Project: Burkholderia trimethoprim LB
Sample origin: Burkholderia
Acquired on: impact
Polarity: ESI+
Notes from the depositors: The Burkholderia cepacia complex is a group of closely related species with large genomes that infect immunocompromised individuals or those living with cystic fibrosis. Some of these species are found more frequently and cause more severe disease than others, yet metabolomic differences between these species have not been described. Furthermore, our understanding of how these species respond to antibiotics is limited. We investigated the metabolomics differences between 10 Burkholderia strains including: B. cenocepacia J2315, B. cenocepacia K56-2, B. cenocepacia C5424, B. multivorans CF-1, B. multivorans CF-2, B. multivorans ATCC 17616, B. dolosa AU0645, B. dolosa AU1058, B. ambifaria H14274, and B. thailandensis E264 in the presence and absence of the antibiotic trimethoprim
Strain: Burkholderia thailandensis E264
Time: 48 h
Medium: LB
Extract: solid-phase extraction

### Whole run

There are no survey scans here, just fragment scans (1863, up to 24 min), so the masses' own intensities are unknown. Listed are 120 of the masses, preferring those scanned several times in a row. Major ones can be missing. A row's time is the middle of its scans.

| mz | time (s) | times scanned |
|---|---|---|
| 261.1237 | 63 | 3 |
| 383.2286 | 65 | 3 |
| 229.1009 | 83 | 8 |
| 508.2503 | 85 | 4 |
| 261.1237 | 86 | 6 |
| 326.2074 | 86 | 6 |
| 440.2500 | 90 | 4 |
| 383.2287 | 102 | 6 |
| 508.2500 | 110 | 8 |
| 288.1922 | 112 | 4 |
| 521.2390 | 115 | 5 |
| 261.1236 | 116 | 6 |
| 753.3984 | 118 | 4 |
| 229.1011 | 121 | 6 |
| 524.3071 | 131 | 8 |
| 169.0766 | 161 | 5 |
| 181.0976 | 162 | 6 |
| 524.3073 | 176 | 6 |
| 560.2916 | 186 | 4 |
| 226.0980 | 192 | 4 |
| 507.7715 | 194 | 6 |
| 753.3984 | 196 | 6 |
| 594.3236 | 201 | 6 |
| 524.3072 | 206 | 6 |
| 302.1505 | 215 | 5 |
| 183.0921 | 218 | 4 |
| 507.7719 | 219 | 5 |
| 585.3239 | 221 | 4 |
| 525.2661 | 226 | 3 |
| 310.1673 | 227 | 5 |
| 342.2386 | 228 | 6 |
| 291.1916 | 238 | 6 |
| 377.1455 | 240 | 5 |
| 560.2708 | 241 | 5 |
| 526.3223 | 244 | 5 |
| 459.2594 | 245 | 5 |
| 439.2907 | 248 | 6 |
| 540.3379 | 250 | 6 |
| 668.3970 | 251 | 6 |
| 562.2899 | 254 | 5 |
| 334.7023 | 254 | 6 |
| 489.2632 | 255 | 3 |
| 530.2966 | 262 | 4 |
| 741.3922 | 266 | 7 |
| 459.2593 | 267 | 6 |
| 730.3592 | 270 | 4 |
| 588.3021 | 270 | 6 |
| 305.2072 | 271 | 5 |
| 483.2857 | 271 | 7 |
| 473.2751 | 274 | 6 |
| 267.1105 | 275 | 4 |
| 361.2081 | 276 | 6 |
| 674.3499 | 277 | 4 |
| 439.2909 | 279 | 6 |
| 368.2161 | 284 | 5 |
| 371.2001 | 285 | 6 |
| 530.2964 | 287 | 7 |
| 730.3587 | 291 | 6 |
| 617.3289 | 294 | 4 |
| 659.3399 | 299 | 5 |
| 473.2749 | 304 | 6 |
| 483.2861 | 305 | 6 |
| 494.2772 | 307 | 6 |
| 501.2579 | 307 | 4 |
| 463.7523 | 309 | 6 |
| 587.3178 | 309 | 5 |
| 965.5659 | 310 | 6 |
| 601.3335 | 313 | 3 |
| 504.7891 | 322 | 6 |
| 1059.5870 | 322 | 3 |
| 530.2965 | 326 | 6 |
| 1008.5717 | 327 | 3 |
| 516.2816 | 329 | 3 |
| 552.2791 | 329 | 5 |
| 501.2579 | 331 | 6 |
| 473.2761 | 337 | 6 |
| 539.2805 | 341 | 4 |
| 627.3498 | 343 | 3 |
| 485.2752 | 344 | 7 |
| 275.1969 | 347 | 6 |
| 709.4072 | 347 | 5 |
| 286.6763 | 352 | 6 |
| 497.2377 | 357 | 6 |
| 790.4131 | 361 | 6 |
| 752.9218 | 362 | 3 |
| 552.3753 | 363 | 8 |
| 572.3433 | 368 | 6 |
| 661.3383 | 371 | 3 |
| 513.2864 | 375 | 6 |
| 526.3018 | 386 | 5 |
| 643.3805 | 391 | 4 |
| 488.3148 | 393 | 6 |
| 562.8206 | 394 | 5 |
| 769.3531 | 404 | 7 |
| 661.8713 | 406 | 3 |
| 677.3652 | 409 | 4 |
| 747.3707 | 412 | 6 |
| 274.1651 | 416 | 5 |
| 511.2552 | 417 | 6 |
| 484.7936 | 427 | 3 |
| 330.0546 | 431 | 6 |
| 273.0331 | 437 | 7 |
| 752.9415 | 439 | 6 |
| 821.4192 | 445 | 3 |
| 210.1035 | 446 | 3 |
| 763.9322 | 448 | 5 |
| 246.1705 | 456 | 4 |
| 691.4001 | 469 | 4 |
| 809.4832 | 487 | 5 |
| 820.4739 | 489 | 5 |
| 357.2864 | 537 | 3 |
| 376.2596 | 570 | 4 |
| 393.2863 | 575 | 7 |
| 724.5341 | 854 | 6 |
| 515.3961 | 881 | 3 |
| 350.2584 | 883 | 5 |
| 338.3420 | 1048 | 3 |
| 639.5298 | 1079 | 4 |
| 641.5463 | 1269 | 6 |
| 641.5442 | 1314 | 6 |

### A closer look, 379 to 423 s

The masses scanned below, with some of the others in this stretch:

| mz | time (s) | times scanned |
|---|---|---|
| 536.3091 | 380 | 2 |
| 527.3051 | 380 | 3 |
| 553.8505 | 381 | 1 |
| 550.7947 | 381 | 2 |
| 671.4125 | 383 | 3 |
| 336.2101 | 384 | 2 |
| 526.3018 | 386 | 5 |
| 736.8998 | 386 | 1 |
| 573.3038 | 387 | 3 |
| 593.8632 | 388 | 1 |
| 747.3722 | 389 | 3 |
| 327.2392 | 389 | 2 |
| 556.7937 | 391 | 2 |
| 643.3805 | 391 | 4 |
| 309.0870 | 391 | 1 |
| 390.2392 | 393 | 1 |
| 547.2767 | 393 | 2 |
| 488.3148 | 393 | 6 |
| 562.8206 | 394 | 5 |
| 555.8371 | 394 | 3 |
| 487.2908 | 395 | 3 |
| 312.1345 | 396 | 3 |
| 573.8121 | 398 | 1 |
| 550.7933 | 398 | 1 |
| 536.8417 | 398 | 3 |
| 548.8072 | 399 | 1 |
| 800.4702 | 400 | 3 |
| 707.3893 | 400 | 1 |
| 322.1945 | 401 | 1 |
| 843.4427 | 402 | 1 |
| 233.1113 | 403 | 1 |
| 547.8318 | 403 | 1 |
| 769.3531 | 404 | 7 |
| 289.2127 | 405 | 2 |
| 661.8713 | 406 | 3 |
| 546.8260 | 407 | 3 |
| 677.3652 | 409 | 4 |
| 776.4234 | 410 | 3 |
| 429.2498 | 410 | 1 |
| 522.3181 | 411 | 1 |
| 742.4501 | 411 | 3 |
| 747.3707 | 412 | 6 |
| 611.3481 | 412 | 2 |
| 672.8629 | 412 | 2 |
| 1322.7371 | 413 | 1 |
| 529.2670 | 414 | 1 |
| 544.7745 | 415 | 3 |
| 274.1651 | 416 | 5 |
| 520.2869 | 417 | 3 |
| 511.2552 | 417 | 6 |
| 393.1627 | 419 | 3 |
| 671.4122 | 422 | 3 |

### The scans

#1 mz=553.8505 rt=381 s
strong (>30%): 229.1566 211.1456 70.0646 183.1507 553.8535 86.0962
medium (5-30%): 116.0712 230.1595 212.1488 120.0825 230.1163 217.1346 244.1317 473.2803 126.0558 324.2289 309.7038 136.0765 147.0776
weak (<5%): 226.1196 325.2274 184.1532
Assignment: By mass alone: 136.0765 C8H10NO+, 126.0558 C6H8NO2+, 116.0712 C5H10NO2+, 86.0962 C5H12N+, 70.0646 C4H8N+. Commonly read as 86.0962 (leucine or isoleucine immonium), 70.0646 (proline immonium), though other structures fit.

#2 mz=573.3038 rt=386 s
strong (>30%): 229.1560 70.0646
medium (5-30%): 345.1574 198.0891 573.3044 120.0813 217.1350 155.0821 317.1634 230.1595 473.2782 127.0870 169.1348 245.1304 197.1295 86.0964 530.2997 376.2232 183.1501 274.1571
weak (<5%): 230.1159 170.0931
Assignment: Ion C28H41N6O7+, likely [M+H]+ of C28H40N6O7; structure open. (p = 0.96).
Fragment ions: 70.0646: C4H8N+ | 86.0964: C5H12N+ | 127.0870: C6H11N2O+ | 155.0821: C7H11N2O2+ | 169.1348: C9H17N2O+ | 170.0931: C7H12N3O2+ | 197.1295: C10H17N2O2+ | 198.0891: C10H14O4+• | 217.1350: C13H17N2O+ | 229.1560: C11H21N2O3+ | 245.1304: C14H17N2O2+ | 345.1574: C17H21N4O4+ | 473.2782: C25H37N4O5+ (C3H4N2O2 lost) | 530.2997: C27H40N5O6+ (HNCO lost) | 573.3044: C28H41N6O7+ precursor

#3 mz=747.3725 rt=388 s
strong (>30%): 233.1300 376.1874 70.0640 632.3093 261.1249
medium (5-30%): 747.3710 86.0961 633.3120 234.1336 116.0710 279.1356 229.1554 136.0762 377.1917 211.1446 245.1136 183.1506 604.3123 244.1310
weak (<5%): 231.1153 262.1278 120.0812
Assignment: Ion C39H51N6O9+, likely [M+H]+ of C39H50N6O9; structure open. (p = 0.99).
Possible structures for C39H50N6O9 [M+H]+ (probability): CC(C)CC(NC(=O)C(Cc1ccccc1)NC(=O)C1CCC(=O)N1)C(=O)N1CCCC1C(=O)NC(Cc1ccc(O)cc1)C(=O)N1CCCC1C(=O)O (in silico), p=0.16 | other, p=0.84
Fragment ions: 86.0961: C5H12N+ | 116.0710: C5H10NO2+ | 136.0762: C8H10NO+ | 211.1446: C11H19N2O2+ | 229.1554: C11H21N2O3+ | 233.1300: C13H17N2O2+ | 244.1310: C10H18N3O4+ | 245.1136: C10H17N2O5+ | 261.1249: C14H17N2O3+ | 376.1874: C19H26N3O5+ | 632.3093: C34H42N5O7+ (C5H9NO2 lost) | 747.3710: C39H51N6O9+ precursor

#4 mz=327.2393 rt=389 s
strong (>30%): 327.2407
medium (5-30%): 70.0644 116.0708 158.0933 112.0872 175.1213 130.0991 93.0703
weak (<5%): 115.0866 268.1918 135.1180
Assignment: Ion C16H31N4O3+, likely [M+H]+ of C16H30N4O3; structure open. (p = 0.98).
Fragment ions: 70.0644: C4H8N+ | 93.0703: C7H9+ | 112.0872: C5H10N3+ | 115.0866: C5H11N2O+ | 116.0708: C5H10NO2+ | 135.1180: C10H15+ (C6H16N4O3 lost) | 158.0933: C6H12N3O2+ (C10H19NO lost) | 268.1918: C15H26NO3+ (CH5N3 lost) | 327.2407: C16H31N4O3+ precursor

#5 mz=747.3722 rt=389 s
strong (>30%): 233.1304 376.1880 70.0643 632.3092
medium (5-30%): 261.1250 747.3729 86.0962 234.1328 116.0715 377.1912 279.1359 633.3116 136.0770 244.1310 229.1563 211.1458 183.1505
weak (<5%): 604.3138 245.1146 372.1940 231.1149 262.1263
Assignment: Ion C39H51N6O9+, likely [M+H]+ of C39H50N6O9; structure open. (p = 0.99). Likely class: Polypeptides.
Possible structures for C39H50N6O9 [M+H]+ (probability): CC(C)CC(NC(=O)C(Cc1ccccc1)NC(=O)C1CCC(=O)N1)C(=O)N1CCCC1C(=O)NC(Cc1ccc(O)cc1)C(=O)N1CCCC1C(=O)O (in silico), p=0.16 | other, p=0.84
Fragment ions: 86.0962: C5H12N+ | 116.0715: C5H10NO2+ | 136.0770: C8H10NO+ | 211.1458: C11H19N2O2+ | 229.1563: C11H21N2O3+ | 233.1304: C13H17N2O2+ | 244.1310: C10H18N3O4+ | 261.1250: C14H17N2O3+ | 376.1880: C19H26N3O5+ | 604.3138: C33H42N5O6+ (C6H9NO3 lost) | 632.3092: C34H42N5O7+ (C5H9NO2 lost) | 747.3729: C39H51N6O9+ precursor

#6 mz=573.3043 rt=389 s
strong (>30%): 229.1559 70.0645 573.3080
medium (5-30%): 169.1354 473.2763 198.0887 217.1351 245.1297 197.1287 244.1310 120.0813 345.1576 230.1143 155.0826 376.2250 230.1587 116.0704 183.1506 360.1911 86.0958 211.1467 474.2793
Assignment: Ion C28H41N6O7+, likely [M+H]+ of C28H40N6O7; structure open. (p = 0.92).
Fragment ions: 70.0645: C4H8N+ | 86.0958: C5H12N+ | 116.0704: C5H10NO2+ | 155.0826: C7H11N2O2+ | 197.1287: C10H17N2O2+ | 198.0887: C8H12N3O3+ | 217.1351: C13H17N2O+ | 229.1559: C11H21N2O3+ | 230.1143: C9H16N3O4+ | 244.1310: C10H18N3O4+ | 245.1297: C14H17N2O2+ | 345.1576: C17H21N4O4+ | 376.2250: C20H30N3O4+ (C8H11N3O3 lost) | 473.2763: C25H37N4O5+ (C3H4N2O2 lost) | 573.3080: C28H41N6O7+ precursor

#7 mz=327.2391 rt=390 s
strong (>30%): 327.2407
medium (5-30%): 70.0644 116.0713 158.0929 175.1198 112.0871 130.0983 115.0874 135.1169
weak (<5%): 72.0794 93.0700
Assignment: Ion C16H31N4O3+, likely [M+H]+ of C16H30N4O3; structure open. (p = 0.98). Likely class: Carboxylic acids and derivatives.
Fragment ions: 93.0700: C7H9+ | 112.0871: C5H10N3+ | 115.0874: C5H11N2O+ | 116.0713: C5H10NO2+ | 130.0983: C5H12N3O+ (C11H19NO2 lost) | 135.1169: C10H15+ (C6H16N4O3 lost) | 158.0929: C6H12N3O2+ (C10H19NO lost) | 175.1198: C6H15N4O2+ (C10H16O lost) | 327.2407: C16H31N4O3+ precursor

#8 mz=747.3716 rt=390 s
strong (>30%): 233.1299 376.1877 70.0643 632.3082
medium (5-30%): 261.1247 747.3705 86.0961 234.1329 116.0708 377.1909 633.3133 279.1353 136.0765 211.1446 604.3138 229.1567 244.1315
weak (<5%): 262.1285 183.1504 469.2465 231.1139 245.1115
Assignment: Ion C39H51N6O9+, likely [M+H]+ of C39H50N6O9; structure open. (p = 0.99).
Possible structures for C39H50N6O9 [M+H]+ (probability): CC(C)CC(NC(=O)C(Cc1ccccc1)NC(=O)C1CCC(=O)N1)C(=O)N1CCCC1C(=O)NC(Cc1ccc(O)cc1)C(=O)N1CCCC1C(=O)O (in silico), p=0.16 | other, p=0.84
Fragment ions: 86.0961: C5H12N+ | 116.0708: C5H10NO2+ | 136.0765: C8H10NO+ | 211.1446: C11H19N2O2+ | 229.1567: C11H21N2O3+ | 233.1299: C13H17N2O2+ | 261.1247: C14H17N2O3+ | 376.1877: C19H26N3O5+ | 604.3138: C33H42N5O6+ (C6H9NO3 lost) | 632.3082: C34H42N5O7+ (C5H9NO2 lost) | 747.3705: C39H51N6O9+ precursor

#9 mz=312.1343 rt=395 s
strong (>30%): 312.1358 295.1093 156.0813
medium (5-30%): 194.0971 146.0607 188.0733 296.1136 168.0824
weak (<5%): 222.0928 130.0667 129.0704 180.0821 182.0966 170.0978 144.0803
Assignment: Composition C17H18N3O3+; not identified further. (p = 0.99).
Fragment ions: 129.0704: C10H9+ (C7H9N3O3 lost) | 146.0607: C9H8NO+ (C8H10N2O2 lost) | 156.0813: C11H10N+ (C6H8N2O3 lost) | 168.0824: C12H10N+ (C5H8N2O3 lost) | 170.0978: C12H12N+ (C5H6N2O3 lost) | 180.0821: C13H10N+ (C4H8N2O3 lost) | 182.0966: C13H12N+ (C4H6N2O3 lost) | 194.0971: C14H12N+ (C3H6N2O3 lost) | 222.0928: C15H12NO+ (C2H6N2O2 lost) | 295.1093: C17H15N2O3+ (NH3 lost) | 312.1358: C17H18N3O3+ precursor

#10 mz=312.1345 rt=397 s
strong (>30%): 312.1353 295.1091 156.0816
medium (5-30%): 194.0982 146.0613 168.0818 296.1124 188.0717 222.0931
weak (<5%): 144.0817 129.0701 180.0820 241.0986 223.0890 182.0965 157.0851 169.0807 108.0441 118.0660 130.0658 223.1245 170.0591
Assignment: Composition C17H18N3O3+; not identified further. (p = 0.99).
Fragment ions: 108.0441: C6H6NO+ | 118.0660: C8H8N+ (C9H10N2O3 lost) | 129.0701: C10H9+ (C7H9N3O3 lost) | 130.0658: C9H8N+ (C8H10N2O3 lost) | 144.0817: C10H10N+ (C7H8N2O3 lost) | 146.0613: C9H8NO+ (C8H10N2O2 lost) | 156.0816: C11H10N+ (C6H8N2O3 lost) | 168.0818: C12H10N+ (C5H8N2O3 lost) | 180.0820: C13H10N+ (C4H8N2O3 lost) | 182.0965: C13H12N+ (C4H6N2O3 lost) | 188.0717: C11H10NO2+ (C6H8N2O lost) | 222.0931: C15H12NO+ (C2H6N2O2 lost) | 223.1245: C15H15N2+ (C2H3NO3 lost) | 241.0986: C14H13N2O2+ (C3H5NO lost) | 295.1091: C17H15N2O3+ (NH3 lost) | 312.1353: C17H18N3O3+ precursor

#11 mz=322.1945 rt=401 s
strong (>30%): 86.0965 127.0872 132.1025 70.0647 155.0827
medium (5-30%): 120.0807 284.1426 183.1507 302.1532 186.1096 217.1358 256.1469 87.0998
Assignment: By mass alone: 127.0872 C6H11N2O+, 86.0965 C5H12N+, 70.0647 C4H8N+. Commonly read as 86.0965 (leucine or isoleucine immonium), 70.0647 (proline immonium), though other structures fit.

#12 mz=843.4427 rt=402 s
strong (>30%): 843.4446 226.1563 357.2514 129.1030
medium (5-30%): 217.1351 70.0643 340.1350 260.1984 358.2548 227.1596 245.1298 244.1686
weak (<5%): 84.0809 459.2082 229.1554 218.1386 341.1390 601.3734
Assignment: Tentative composition C41H63N8O9S+. (p = 0.76).
Fragment ions: 84.0809: C5H10N+ | 129.1030: C6H13N2O+ | 217.1351: C13H17N2O+ | 226.1563: C11H20N3O2+ | 260.1984: C12H26N3O3+ | 843.4446: C41H63N8O9S+ precursor

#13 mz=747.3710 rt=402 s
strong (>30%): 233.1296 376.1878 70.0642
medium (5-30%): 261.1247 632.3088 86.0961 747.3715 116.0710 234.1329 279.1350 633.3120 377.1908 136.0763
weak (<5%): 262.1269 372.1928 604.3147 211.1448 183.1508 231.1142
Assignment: Ion C39H51N6O9+, likely [M+H]+ of C39H50N6O9; structure open. (p = 0.99).
Possible structures for C39H50N6O9 [M+H]+ (probability): CC(C)CC(NC(=O)C(Cc1ccccc1)NC(=O)C1CCC(=O)N1)C(=O)N1CCCC1C(=O)NC(Cc1ccc(O)cc1)C(=O)N1CCCC1C(=O)O (in silico), p=0.16 | other, p=0.84
Fragment ions: 86.0961: C5H12N+ | 116.0710: C5H10NO2+ | 136.0763: C8H10NO+ | 233.1296: C13H17N2O2+ | 261.1247: C14H17N2O3+ | 372.1928: C20H26N3O4+ | 376.1878: C19H26N3O5+ | 604.3147: C33H42N5O6+ (C6H9NO3 lost) | 632.3088: C34H42N5O7+ (C5H9NO2 lost) | 747.3715: C39H51N6O9+ precursor

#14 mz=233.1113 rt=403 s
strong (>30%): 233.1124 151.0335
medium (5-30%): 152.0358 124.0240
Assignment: Likely N-Cyclohexyl-1,3-benzothiazol-2-amine, c1ccc2sc(NC3CCCCC3)nc2c1 (C13H16N2S, [M+H]+). (p = 0.77).
Possible structures for C13H16N2S [M+H]+ (probability): N-Cyclohexyl-1,3-benzothiazol-2-amine, c1ccc2sc(NC3CCCCC3)nc2c1, p=0.77 | other, p=0.23
Fragment ions: 151.0335: C7H7N2S+ from *Nc1nc2ccccc2s1 | 233.1124: C13H17N2S+ precursor

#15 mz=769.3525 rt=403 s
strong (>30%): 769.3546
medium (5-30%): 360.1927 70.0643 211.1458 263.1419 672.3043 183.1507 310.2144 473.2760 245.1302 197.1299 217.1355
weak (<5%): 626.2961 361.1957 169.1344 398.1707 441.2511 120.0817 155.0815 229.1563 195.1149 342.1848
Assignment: Ion C39H50N6NaO9+, likely [M+Na]+ of C39H50N6O9; structure open. Another ion of the same compound would help confirm this. (p = 0.91).
Fragment ions: 155.0815: C7H11N2O2+ | 169.1344: C9H17N2O+ | 263.1419: C17H20NaO+ | 360.1927: C19H26N3O4+ | 626.2961: C33H41N5NaO6+ (C6H9NO3 lost) | 769.3546: C39H50N6NaO9+ precursor

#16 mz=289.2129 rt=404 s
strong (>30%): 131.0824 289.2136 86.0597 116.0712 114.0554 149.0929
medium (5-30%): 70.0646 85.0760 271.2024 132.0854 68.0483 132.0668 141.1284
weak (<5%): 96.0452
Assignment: Ion C14H29N2O4+, likely [M+H]+ of C14H28N2O4; structure open. (p = 0.99).
Fragment ions: 70.0646: C4H8N+ | 85.0760: C4H9N2+ | 86.0597: C4H8NO+ | 96.0452: C5H6NO+ | 114.0554: C5H8NO2+ (C9H21NO2 lost) | 116.0712: C5H10NO2+ (C9H19NO2 lost) | 131.0824: C5H11N2O2+ (C9H18O2 lost) | 132.0668: C5H10NO3+ (C9H19NO lost) | 141.1284: C9H17O+ (C5H12N2O3 lost) | 149.0929: C5H13N2O3+ (C9H16O lost) | 271.2024: C14H27N2O3+ (H2O lost) | 289.2136: C14H29N2O4+ precursor

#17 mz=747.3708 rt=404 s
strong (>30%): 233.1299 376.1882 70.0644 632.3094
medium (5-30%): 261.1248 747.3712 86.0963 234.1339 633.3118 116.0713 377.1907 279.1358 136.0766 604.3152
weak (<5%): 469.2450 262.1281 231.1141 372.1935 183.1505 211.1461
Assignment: Ion C39H51N6O9+, likely [M+H]+ of C39H50N6O9; structure open. (p = 0.99).
Possible structures for C39H50N6O9 [M+H]+ (probability): CC(C)CC(NC(=O)C(Cc1ccccc1)NC(=O)C1CCC(=O)N1)C(=O)N1CCCC1C(=O)NC(Cc1ccc(O)cc1)C(=O)N1CCCC1C(=O)O (in silico), p=0.16 | other, p=0.84
Fragment ions: 86.0963: C5H12N+ | 116.0713: C5H10NO2+ | 136.0766: C8H10NO+ | 233.1299: C13H17N2O2+ | 261.1248: C14H17N2O3+ | 376.1882: C19H26N3O5+ | 604.3152: C33H42N5O6+ (C6H9NO3 lost) | 632.3094: C34H42N5O7+ (C5H9NO2 lost) | 747.3712: C39H51N6O9+ precursor

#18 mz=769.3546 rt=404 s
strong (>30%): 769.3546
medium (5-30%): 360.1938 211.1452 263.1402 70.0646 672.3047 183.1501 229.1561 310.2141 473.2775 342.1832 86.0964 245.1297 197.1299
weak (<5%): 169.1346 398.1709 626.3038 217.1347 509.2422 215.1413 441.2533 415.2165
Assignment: Ion C39H50N6NaO9+, likely [M+Na]+ of C39H50N6O9; structure open. Another ion of the same compound would help confirm this. (p = 0.91).
Fragment ions: 70.0646: C4H8N+ | 86.0964: C5H12N+ | 169.1346: C9H17N2O+ | 211.1452: C11H19N2O2+ | 215.1413: C13H20NaO+ | 217.1347: C13H17N2O+ | 245.1297: C14H17N2O2+ | 263.1402: C14H19N2O3+ | 769.3546: C39H50N6NaO9+ precursor

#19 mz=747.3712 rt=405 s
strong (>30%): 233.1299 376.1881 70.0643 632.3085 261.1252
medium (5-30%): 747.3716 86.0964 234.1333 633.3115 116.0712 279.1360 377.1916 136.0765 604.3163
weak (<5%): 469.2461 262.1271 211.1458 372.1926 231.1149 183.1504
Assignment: Ion C39H51N6O9+, likely [M+H]+ of C39H50N6O9; structure open. (p = 0.99).
Possible structures for C39H50N6O9 [M+H]+ (probability): CC(C)CC(NC(=O)C(Cc1ccccc1)NC(=O)C1CCC(=O)N1)C(=O)N1CCCC1C(=O)NC(Cc1ccc(O)cc1)C(=O)N1CCCC1C(=O)O (in silico), p=0.16 | other, p=0.84
Fragment ions: 86.0964: C5H12N+ | 116.0712: C5H10NO2+ | 136.0765: C8H10NO+ | 233.1299: C13H17N2O2+ | 261.1252: C14H17N2O3+ | 376.1881: C19H26N3O5+ | 632.3085: C34H42N5O7+ (C5H9NO2 lost) | 747.3716: C39H51N6O9+ precursor

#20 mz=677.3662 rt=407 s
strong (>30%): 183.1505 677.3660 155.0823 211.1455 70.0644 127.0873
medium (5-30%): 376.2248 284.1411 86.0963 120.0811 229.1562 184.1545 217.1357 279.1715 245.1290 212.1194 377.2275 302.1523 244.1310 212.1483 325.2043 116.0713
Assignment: Ion C36H49N6O7+, likely [M+H]+ of C36H48N6O7; structure open. (p = 0.92).
Possible structures for C36H48N6O7 [M+H]+ (probability): CC(C)CC(NC(=O)C1CCCN1C(=O)C(Cc1ccccc1)NC(=O)C1CCCN1C(=O)CN)C(=O)NC(Cc1ccccc1)C(=O)O (in silico), p=0.11 | CCC(C)C(NC(=O)C1CCCN1C(=O)C(Cc1ccccc1)NC(=O)C1CCCN1C(=O)CN)C(=O)NC(Cc1ccccc1)C(=O)O (in silico), p=0.05 | other, p=0.84
Fragment ions: 86.0963: C5H12N+ | 116.0713: C5H10NO2+ | 127.0873: C6H11N2O+ | 155.0823: C7H11N2O2+ | 211.1455: C11H19N2O2+ | 212.1194: C13H14N3+ | 229.1562: C11H21N2O3+ | 244.1310: C10H18N3O4+ | 245.1290: C14H17N2O2+ | 279.1715: C15H23N2O3+ | 284.1411: C16H18N3O2+ | 325.2043: C19H25N4O+ | 376.2248: C20H30N3O4+ | 677.3660: C36H49N6O7+ precursor

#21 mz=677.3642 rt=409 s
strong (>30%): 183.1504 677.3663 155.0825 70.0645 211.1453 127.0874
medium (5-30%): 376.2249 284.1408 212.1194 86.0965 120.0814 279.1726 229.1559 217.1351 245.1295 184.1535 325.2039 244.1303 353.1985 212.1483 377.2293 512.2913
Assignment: Ion C36H49N6O7+, likely [M+H]+ of C36H48N6O7; structure open. (p = 0.92). Likely class: Polypeptides.
Possible structures for C36H48N6O7 [M+H]+ (probability): CC(C)CC(NC(=O)C1CCCN1C(=O)C(Cc1ccccc1)NC(=O)C1CCCN1C(=O)CN)C(=O)NC(Cc1ccccc1)C(=O)O (in silico), p=0.11 | CCC(C)C(NC(=O)C1CCCN1C(=O)C(Cc1ccccc1)NC(=O)C1CCCN1C(=O)CN)C(=O)NC(Cc1ccccc1)C(=O)O (in silico), p=0.05 | other, p=0.84
Fragment ions: 70.0645: C4H8N+ | 86.0965: C5H12N+ | 127.0874: C6H11N2O+ | 155.0825: C7H11N2O2+ | 211.1453: C11H19N2O2+ | 212.1194: C13H14N3+ | 217.1351: C13H17N2O+ | 229.1559: C11H21N2O3+ | 244.1303: C10H18N3O4+ | 245.1295: C14H17N2O2+ | 279.1726: C15H23N2O3+ | 284.1408: C16H18N3O2+ | 325.2039: C19H25N4O+ | 376.2249: C20H30N3O4+ | 677.3663: C36H49N6O7+ precursor

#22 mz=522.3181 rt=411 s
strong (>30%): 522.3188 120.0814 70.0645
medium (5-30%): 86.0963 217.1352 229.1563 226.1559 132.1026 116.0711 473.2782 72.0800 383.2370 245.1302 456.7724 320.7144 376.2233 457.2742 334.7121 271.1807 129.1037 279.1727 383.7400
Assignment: By mass alone: 132.1026 C6H14NO2+, 116.0711 C5H10NO2+, 86.0963 C5H12N+. Commonly read as 86.0963 (leucine or isoleucine immonium), though other structures fit.

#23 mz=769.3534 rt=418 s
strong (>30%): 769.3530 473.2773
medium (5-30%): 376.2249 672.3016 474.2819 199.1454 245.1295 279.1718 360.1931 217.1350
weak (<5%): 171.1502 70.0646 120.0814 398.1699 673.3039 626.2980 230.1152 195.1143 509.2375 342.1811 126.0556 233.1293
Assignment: Ion C39H50N6NaO9+, likely [M+Na]+ of C39H50N6O9; structure open. This scan alone may not settle the call. (p = 0.76).
Fragment ions: 70.0646: C4H8N+ | 126.0556: C6H8NO2+ | 171.1502: C9H19N2O+ | 199.1454: C10H19N2O2+ | 217.1350: C13H17N2O+ | 233.1293: C13H17N2O2+ | 245.1295: C14H17N2O2+ | 672.3016: C34H43N5NaO8+ (C5H7NO lost) | 769.3530: C39H50N6NaO9+ precursor

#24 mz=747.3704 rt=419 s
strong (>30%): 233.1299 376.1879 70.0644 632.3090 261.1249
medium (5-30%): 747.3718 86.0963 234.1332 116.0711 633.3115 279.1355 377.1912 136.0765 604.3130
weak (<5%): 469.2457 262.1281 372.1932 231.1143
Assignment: Ion C39H51N6O9+, likely [M+H]+ of C39H50N6O9; structure open. (p = 0.99).
Possible structures for C39H50N6O9 [M+H]+ (probability): CC(C)CC(NC(=O)C(Cc1ccccc1)NC(=O)C1CCC(=O)N1)C(=O)N1CCCC1C(=O)NC(Cc1ccc(O)cc1)C(=O)N1CCCC1C(=O)O (in silico), p=0.16 | other, p=0.84
Fragment ions: 86.0963: C5H12N+ | 116.0711: C5H10NO2+ | 136.0765: C8H10NO+ | 233.1299: C13H17N2O2+ | 261.1249: C14H17N2O3+ | 372.1932: C20H26N3O4+ | 376.1879: C19H26N3O5+ | 632.3090: C34H42N5O7+ (C5H9NO2 lost) | 747.3718: C39H51N6O9+ precursor

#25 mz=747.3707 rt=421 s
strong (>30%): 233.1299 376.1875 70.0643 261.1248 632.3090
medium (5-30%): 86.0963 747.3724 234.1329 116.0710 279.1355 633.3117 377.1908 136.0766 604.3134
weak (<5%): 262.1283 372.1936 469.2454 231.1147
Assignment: Ion C39H51N6O9+, likely [M+H]+ of C39H50N6O9; structure open. (p = 0.99).
Possible structures for C39H50N6O9 [M+H]+ (probability): CC(C)CC(NC(=O)C(Cc1ccccc1)NC(=O)C1CCC(=O)N1)C(=O)N1CCCC1C(=O)NC(Cc1ccc(O)cc1)C(=O)N1CCCC1C(=O)O (in silico), p=0.16 | other, p=0.84
Fragment ions: 86.0963: C5H12N+ | 116.0710: C5H10NO2+ | 136.0766: C8H10NO+ | 233.1299: C13H17N2O2+ | 261.1248: C14H17N2O3+ | 372.1936: C20H26N3O4+ | 376.1875: C19H26N3O5+ | 604.3134: C33H42N5O6+ (C6H9NO3 lost) | 632.3090: C34H42N5O7+ (C5H9NO2 lost) | 747.3724: C39H51N6O9+ precursor

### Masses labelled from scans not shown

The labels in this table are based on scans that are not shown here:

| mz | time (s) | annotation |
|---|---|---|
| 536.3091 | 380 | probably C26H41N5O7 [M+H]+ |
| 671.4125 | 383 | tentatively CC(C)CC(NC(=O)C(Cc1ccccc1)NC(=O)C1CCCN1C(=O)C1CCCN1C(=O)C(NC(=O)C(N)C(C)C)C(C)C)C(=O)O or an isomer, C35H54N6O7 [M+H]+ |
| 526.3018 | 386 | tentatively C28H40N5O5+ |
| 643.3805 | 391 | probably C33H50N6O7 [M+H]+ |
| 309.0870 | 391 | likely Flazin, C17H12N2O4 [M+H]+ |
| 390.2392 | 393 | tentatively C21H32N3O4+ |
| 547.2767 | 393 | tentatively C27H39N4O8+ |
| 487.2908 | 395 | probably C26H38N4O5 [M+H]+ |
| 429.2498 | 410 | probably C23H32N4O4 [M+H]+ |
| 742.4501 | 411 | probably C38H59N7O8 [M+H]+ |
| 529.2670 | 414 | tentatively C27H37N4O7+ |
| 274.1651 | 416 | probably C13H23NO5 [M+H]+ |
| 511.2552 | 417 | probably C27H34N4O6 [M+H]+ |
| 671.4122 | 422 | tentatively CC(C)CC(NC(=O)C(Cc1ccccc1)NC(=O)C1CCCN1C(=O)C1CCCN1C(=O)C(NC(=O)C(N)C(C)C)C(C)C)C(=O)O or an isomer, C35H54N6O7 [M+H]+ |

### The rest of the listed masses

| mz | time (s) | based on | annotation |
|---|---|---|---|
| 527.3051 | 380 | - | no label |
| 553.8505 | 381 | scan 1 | no label |
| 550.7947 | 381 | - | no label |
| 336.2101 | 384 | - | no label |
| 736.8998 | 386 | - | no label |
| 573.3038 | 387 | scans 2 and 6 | probably C28H40N6O7 [M+H]+ |
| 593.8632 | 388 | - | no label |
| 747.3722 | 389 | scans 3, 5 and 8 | probably C39H50N6O9 [M+H]+ |
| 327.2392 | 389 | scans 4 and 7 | probably C16H30N4O3 [M+H]+ |
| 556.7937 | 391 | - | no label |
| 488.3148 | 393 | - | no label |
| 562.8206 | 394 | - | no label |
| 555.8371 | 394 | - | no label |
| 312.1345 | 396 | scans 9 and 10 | C17H18N3O3+ |
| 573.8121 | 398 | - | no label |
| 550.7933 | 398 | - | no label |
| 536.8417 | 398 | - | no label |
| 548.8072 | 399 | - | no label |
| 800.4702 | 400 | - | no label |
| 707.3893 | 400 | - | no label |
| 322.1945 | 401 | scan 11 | no label |
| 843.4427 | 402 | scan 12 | tentatively C41H63N8O9S+ |
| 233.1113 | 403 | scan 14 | likely N-Cyclohexyl-1,3-benzothiazol-2-amine, C13H16N2S [M+H]+, usually a lab contaminant |
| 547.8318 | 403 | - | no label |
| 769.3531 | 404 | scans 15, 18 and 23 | probably C39H50N6O9 [M+Na]+ |
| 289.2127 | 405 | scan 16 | probably C14H28N2O4 [M+H]+ |
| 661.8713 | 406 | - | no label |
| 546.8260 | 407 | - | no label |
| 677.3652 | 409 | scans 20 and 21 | probably C36H48N6O7 [M+H]+ |
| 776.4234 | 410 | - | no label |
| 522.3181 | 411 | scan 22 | no label |
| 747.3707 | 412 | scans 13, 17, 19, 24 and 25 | probably C39H50N6O9 [M+H]+ |
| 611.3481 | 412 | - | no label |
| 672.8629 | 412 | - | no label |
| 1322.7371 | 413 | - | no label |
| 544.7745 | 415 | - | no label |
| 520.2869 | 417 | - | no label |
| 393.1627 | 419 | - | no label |